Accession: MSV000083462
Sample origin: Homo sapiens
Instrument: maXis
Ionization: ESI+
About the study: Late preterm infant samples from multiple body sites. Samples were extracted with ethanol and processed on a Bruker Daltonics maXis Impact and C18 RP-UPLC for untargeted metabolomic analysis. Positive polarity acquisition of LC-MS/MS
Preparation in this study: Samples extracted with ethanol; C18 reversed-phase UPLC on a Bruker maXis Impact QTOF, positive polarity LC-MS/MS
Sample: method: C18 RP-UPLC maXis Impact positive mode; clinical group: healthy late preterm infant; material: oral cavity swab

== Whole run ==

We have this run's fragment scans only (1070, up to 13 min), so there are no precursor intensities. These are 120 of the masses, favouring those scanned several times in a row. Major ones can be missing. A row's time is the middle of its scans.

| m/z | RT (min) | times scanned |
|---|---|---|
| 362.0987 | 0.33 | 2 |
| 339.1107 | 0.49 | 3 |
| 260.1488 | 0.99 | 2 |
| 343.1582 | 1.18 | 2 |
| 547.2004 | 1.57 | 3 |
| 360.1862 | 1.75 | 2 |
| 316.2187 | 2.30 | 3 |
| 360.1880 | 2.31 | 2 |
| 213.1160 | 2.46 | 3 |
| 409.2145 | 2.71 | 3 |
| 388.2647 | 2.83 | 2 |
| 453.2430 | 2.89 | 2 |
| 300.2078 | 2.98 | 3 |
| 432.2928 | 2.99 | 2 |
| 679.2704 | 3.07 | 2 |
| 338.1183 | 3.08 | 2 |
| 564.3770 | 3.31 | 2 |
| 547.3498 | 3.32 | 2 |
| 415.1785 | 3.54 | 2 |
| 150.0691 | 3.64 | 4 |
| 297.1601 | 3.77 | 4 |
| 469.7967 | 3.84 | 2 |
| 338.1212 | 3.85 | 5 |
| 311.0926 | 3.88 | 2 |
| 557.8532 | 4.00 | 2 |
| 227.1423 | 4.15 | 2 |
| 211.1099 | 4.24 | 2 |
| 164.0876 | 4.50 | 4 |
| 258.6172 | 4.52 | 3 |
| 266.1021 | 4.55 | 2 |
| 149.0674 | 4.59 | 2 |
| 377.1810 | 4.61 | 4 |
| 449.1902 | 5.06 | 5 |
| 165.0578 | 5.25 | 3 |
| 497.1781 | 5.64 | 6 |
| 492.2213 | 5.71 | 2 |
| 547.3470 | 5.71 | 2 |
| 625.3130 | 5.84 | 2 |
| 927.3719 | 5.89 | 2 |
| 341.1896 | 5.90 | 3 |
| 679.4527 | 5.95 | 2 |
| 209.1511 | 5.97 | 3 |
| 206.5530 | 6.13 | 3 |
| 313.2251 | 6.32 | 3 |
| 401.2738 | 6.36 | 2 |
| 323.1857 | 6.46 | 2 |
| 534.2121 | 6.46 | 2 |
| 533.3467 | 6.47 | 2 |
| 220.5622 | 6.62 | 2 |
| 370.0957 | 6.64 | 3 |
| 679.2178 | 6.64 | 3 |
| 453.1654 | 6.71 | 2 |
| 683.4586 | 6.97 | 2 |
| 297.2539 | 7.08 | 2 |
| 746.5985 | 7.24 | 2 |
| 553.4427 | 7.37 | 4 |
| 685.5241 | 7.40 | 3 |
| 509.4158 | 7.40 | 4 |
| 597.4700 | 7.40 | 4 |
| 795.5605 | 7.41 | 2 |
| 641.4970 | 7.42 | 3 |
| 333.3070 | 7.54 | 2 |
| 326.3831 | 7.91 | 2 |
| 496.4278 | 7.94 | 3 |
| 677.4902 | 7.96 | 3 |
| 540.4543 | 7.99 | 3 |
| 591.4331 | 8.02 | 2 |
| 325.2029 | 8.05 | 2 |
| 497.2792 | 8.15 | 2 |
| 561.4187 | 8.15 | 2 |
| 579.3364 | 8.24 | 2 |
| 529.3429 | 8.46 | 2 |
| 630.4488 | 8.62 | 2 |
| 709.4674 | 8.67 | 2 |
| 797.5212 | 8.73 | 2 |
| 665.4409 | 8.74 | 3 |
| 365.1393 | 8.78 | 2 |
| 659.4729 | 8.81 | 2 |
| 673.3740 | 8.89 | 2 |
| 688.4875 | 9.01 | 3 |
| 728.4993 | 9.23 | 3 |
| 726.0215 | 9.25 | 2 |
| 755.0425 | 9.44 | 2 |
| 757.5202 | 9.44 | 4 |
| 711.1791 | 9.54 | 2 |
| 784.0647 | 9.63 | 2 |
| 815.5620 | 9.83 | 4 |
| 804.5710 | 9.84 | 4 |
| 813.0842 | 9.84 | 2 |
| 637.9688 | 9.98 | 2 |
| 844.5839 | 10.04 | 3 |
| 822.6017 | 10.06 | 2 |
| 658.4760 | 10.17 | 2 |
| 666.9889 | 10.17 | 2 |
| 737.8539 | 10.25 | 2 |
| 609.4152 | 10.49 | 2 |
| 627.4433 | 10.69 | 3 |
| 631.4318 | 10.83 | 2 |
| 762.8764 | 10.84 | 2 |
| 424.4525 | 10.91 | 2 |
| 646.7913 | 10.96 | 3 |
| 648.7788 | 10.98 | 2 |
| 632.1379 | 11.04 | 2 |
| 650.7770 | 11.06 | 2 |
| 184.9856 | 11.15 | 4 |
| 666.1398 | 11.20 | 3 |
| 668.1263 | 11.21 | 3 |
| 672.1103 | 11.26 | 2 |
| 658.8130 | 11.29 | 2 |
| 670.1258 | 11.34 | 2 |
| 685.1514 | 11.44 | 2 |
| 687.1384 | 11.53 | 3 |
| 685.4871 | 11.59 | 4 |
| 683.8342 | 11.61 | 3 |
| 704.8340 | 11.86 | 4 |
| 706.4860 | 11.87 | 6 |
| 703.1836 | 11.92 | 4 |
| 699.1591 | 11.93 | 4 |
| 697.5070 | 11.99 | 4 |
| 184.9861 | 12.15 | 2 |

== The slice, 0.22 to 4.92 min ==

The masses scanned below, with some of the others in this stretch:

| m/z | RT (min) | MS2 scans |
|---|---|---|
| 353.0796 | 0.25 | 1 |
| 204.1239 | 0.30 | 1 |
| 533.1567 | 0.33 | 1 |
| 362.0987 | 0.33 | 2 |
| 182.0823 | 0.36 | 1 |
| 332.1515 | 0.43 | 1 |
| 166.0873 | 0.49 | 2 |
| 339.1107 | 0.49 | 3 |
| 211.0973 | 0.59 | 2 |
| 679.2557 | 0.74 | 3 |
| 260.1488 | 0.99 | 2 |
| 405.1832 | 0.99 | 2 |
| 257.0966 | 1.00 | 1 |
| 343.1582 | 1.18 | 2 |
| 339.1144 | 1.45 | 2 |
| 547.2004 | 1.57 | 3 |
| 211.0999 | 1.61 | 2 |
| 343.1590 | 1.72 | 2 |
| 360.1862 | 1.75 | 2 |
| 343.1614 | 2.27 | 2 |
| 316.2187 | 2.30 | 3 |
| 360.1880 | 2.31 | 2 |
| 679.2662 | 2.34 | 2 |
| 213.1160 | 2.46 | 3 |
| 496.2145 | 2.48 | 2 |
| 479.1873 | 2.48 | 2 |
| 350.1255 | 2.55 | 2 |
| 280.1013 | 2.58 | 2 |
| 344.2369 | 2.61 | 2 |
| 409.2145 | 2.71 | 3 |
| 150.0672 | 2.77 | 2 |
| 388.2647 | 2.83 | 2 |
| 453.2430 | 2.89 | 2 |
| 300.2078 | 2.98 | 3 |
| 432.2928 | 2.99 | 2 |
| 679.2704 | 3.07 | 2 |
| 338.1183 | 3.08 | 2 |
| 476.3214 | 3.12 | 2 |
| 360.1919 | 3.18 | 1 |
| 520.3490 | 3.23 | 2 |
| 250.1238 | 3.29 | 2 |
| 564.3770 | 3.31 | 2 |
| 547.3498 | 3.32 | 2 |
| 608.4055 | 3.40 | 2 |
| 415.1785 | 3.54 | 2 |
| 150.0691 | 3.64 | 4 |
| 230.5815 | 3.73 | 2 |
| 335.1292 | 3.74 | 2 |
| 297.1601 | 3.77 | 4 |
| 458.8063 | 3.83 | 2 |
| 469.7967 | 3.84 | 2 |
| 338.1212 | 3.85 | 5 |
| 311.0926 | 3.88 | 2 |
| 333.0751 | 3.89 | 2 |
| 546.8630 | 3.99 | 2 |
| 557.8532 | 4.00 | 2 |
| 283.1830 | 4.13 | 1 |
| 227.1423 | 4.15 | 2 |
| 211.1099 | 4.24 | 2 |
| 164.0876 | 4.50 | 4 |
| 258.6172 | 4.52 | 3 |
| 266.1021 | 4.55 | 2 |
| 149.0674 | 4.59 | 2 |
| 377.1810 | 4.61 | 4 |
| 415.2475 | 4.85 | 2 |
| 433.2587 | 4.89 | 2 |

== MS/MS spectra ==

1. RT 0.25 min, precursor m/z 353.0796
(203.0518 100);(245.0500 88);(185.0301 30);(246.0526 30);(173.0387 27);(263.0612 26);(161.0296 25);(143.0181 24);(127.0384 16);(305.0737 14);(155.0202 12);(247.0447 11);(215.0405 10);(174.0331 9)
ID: Ion formula probably C15H23NaO2PS2+. This scan alone may not settle the call.

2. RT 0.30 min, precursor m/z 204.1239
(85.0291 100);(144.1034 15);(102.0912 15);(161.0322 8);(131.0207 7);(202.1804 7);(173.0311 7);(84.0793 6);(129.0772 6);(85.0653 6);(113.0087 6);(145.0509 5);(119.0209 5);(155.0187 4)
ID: Tentatively Acetylcarnitine, CC(=O)OC(CC(=O)O)C[N+](C)(C)C or a related isomer (C9H18NO4, [M]+). (p = 0.62).
Fragment ions: 145.0509 C6H9O4+ loss of C3H9N; 144.1034 C7H14NO2+ loss of C2H4O2; 102.0912 C5H12NO+; 85.0653 C5H9O+; 85.0291 C4H5O2+; 84.0793 C5H10N+

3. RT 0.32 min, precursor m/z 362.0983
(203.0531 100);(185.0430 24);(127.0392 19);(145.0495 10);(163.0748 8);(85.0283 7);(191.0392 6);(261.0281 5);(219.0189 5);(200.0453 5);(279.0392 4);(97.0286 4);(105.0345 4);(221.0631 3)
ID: Tentative formulas, best first: C16H16N3O7+ 0.42.

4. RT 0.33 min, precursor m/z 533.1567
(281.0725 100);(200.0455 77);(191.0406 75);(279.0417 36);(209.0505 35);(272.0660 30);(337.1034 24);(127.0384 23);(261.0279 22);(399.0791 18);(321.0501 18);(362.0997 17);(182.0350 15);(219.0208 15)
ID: Losses from the precursor: C12H20O10 to 209.0505.

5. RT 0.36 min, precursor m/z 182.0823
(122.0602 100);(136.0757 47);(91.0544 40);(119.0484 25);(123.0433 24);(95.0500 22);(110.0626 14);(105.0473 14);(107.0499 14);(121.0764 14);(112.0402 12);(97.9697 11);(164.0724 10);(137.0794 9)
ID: Composition C9H12NO3+; not identified further. (p = 1.00).
Fragment ions: 164.0724 C9H10NO2+ loss of H2O; 136.0757 C8H10NO+ loss of CH2O2; 123.0433 C7H7O2+ loss of C2H5NO; 122.0602 C7H8NO+ loss of C2H4O2; 119.0484 C8H7O+ loss of CH5NO2; 112.0402 C5H6NO2+ loss of C4H6O; 107.0499 C7H7O+ loss of C2H5NO2; 95.0500 C6H7O+ loss of C3H5NO2; 91.0544 C7H7+ loss of C2H5NO3

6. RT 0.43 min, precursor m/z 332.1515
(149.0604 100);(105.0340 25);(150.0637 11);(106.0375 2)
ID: [M+NH4]+ of C18H18O5: Diethylene glycol dibenzoate, O=C(OCCOCCOC(=O)c1ccccc1)c1ccccc1. (p = 0.97). Likely class: Benzene and substituted derivatives.
Ranked candidates for C18H18O5 [M+NH4]+: Diethylene glycol dibenzoate, O=C(OCCOCCOC(=O)c1ccccc1)c1ccccc1, p=97%; not listed, p=3%
Fragment ions: 149.0604 C9H9O2+; 105.0340 C7H5O+ benzoyl

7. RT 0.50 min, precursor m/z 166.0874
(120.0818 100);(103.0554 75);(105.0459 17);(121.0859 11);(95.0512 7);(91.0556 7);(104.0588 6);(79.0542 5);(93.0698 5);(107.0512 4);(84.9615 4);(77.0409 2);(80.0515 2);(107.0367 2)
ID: C9H11NO2, seen as [M+H]+. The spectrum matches Phenylalanine, O=C(O)C(N)Cc1ccccc1 (MSI level 2).
Fragment ions: 120.0818 C8H10N+ phenylalanine immonium; 103.0554 C8H7+ loss of CH5NO2; 95.0512 C6H7O+ loss of C3H5NO; 93.0698 C7H9+ loss of C2H3NO2; 91.0556 C7H7+ benzyl/tropylium; 79.0542 C6H7+ loss of C3H5NO2

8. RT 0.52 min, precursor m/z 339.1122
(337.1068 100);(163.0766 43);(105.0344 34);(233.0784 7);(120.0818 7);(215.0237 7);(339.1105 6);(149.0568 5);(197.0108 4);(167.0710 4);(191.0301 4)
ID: Tentatively Diethylene glycol dibenzoate, O=C(OCCOCCOC(=O)c1ccccc1)c1ccccc1 (C18H18O5, [M+Na]+). The selected precursor is its M+2 isotope peak. (p = 0.64)

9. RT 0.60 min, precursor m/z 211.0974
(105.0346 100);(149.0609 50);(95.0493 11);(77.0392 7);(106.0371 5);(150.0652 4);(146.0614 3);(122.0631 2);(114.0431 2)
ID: Likely 2-(2-Hydroxyethoxy)ethyl benzoate, O=C(OCCOCCO)c1ccccc1 (C11H14O4, [M+H]+). (p = 0.75). Likely class: Benzene and substituted derivatives.
Ranked candidates for C11H14O4 [M+H]+: 2-(2-Hydroxyethoxy)ethyl benzoate, O=C(OCCOCCO)c1ccccc1, p=75%; not listed, p=25%
Fragment ions: 149.0609 C9H9O2+ loss of C2H6O2; 105.0346 C7H5O+ benzoyl; 95.0493 C6H7O+; 77.0392 C6H5+ phenyl

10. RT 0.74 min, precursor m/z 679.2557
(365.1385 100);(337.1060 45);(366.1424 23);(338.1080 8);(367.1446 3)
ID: Tentative formulas, best first: C31H44NaO15+ 0.09.

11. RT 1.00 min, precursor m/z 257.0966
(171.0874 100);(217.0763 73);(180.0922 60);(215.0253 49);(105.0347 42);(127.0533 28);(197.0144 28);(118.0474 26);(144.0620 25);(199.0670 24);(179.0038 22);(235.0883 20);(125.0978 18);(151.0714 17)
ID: Reads as metal adduct ion. (p = 0.50)

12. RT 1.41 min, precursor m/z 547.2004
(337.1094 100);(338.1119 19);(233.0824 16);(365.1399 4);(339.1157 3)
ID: Tentative formulas, best first: C32H32KN2O4+ 0.18.

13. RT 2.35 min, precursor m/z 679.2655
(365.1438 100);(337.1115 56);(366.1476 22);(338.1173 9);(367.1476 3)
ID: Tentative formulas, best first: C33H43O15+ 0.12.

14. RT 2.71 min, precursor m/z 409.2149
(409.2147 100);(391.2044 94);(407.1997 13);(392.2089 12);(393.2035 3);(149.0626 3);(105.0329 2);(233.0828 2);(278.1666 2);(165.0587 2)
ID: Tentative formulas, best first: C24H29N2O4+ 0.60; C21H33N2O4S+ 0.17. Top candidate: [M+H]+ of C24H28N2O4. Losses from the precursor: H2O to 391.2044.

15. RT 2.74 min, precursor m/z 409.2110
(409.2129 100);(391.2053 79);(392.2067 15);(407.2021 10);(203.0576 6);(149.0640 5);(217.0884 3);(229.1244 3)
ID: Ion formula probably C24H29N2O4+. (p = 0.67).
Fragment ions: 409.2129 precursor; 391.2053 C24H27N2O3+ loss of H2O

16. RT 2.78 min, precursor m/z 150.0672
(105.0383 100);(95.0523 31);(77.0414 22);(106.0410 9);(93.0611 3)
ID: Likely formula C7H7N3O ([M+H]+, ion C7H8N3O+). Some main peaks are unassigned, so the spectrum may be mixed.

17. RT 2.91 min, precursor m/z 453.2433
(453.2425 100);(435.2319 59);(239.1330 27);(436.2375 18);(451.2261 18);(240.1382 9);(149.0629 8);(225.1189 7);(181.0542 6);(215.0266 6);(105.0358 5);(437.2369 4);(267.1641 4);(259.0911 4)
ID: Tentative formulas, best first: C23H37N2O5S+ 0.19. Losses from the precursor: H2O to 435.2319.

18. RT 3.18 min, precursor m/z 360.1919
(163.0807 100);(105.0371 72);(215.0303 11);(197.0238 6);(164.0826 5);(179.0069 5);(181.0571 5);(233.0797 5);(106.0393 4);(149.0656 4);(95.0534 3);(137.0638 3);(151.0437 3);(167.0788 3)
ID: Ion formula probably C19H26N3O4+. This ion alone may not settle the call. Some main peaks are unassigned, so the spectrum may be mixed.

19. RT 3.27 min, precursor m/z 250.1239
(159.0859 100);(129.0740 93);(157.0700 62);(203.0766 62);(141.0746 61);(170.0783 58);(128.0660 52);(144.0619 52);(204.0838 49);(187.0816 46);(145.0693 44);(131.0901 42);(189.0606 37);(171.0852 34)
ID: Tentative formulas, best first: C14H20NOS+ 0.15. Losses from the precursor: C2H6O to 204.0838.

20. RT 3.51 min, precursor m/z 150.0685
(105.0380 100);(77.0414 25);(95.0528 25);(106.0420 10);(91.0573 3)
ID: Tentative formulas, best first: C4H12N3OS+ 0.08.

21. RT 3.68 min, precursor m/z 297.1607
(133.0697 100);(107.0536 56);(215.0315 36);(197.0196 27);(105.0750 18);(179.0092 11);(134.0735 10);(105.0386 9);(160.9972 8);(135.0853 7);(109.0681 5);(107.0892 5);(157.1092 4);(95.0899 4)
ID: Ion formula probably C18H21N2O2+. This scan alone may not settle the call. Some main peaks are unassigned, so the spectrum may be mixed.

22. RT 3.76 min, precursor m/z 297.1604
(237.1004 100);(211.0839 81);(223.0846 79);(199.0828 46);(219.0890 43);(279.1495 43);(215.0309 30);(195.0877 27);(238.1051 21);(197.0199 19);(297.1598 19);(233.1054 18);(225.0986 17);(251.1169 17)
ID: Likely formula C18H20N2O2 ([M+H]+, ion C18H21N2O2+). Some main peaks are unassigned, so the spectrum may be mixed.

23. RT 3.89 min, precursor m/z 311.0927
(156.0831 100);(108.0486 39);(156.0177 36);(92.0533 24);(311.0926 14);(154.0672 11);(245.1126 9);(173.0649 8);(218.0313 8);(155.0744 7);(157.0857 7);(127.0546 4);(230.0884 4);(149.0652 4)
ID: Unassigned.

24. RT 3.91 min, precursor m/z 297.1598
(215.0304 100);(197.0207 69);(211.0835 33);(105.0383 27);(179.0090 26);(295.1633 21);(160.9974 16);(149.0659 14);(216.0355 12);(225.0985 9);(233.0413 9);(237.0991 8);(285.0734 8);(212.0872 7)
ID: Ion formula probably C18H21N2O2+. This scan alone may not settle the call. Some main peaks are unassigned, so the spectrum may be mixed.

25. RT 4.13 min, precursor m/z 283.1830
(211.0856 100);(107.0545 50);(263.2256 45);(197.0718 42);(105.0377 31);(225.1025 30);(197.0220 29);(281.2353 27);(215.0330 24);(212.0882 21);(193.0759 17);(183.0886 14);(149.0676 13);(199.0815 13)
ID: Probably not a sample metabolite as such: calcium adduct ion, CaC14H29NO2+. (p = 0.54)

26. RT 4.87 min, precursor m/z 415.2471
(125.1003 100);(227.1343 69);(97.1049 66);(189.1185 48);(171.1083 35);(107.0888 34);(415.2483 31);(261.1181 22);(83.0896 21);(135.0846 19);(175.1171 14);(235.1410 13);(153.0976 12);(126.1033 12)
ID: Ion formula probably C23H36NaO5+. This ion alone may not settle the call. Some main peaks are unassigned, so the spectrum may be mixed.

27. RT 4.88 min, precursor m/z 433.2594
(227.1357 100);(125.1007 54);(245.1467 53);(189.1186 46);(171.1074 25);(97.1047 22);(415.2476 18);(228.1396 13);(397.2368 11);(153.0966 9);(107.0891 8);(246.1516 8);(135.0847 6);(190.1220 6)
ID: Losses from the precursor: H2O to 415.2476, 2 H2O to 397.2368.

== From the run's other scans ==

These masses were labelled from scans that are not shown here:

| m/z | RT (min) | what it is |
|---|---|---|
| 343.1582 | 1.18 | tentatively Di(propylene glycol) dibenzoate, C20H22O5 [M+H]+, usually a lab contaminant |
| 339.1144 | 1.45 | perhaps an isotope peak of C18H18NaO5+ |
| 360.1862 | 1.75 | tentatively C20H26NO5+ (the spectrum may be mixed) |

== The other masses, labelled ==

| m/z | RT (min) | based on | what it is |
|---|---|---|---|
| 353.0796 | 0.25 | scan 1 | tentatively C15H23NaO2PS2+ |
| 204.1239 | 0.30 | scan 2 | tentatively Acetylcarnitine or an isomer, C9H18NO4 [M]+ |
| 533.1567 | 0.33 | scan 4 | unknown |
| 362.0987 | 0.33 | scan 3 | unknown |
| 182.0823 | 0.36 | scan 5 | C9H12NO3+ |
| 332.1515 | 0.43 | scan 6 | Diethylene glycol dibenzoate, C18H18O5 [M+NH4]+, usually a lab contaminant |
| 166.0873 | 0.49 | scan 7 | putatively Phenylalanine, C9H11NO2 [M+H]+ |
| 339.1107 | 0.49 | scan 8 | perhaps an isotope peak of C18H18NaO5+ |
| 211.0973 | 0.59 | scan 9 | likely 2-(2-Hydroxyethoxy)ethyl benzoate, C11H14O4 [M+H]+, usually a lab contaminant |
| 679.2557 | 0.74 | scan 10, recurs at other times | unknown (perhaps background, or a peak's tail) |
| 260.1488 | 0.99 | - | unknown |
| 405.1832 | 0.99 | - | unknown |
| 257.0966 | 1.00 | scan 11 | probably a metal adduct ion |
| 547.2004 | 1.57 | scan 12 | unknown |
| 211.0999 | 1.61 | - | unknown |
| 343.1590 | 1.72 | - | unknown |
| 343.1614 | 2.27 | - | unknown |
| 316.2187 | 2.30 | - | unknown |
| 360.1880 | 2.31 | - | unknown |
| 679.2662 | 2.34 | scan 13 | unknown |
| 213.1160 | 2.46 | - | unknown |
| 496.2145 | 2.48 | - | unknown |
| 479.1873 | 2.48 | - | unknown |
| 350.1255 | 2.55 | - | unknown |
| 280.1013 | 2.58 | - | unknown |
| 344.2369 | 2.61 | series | likely an ethoxylated polymer, in a series with steps of C2H4O |
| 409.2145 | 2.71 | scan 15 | tentatively C24H29N2O4+ |
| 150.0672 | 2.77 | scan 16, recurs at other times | probably C7H7N3O [M+H]+ (the spectrum may be mixed) (perhaps background, or a peak's tail) |
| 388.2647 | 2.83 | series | likely an ethoxylated polymer, in a series with steps of C2H4O |
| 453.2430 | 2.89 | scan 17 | unknown |
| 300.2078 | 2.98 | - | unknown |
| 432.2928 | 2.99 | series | likely an ethoxylated polymer, in a series with steps of C2H4O |
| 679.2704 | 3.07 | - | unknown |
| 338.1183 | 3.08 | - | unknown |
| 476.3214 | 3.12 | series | likely an ethoxylated polymer, in a series with steps of C2H4O |
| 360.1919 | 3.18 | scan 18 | tentatively C19H26N3O4+ (the spectrum may be mixed) |
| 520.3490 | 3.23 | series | likely an ethoxylated polymer, in a series with steps of C2H4O |
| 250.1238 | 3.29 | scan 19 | unknown |
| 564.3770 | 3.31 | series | likely an ethoxylated polymer, in a series with steps of C2H4O |
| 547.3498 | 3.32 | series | likely an ethoxylated polymer, in a series with steps of C2H4O |
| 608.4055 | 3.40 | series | likely an ethoxylated polymer, in a series with steps of C2H4O |
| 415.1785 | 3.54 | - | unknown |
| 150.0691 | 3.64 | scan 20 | unknown |
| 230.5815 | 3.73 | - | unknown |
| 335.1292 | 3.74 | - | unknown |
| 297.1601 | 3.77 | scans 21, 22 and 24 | probably C18H20N2O2 [M+H]+ (the spectrum may be mixed) |
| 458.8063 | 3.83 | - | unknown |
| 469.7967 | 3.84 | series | likely an ethoxylated polymer, in a series with steps of C2H4O |
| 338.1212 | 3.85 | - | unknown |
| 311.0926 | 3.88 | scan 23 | unknown |
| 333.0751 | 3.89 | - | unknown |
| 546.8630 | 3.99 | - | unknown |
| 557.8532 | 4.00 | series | likely an ethoxylated polymer, in a series with steps of C2H4O |
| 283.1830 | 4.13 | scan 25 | probably a calcium adduct ion |
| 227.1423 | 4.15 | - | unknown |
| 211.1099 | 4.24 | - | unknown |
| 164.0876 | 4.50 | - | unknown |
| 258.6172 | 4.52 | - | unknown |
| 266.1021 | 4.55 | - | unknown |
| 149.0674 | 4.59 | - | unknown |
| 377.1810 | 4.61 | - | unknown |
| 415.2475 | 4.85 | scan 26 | tentatively C23H36NaO5+ (the spectrum may be mixed) |
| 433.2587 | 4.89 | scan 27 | unknown |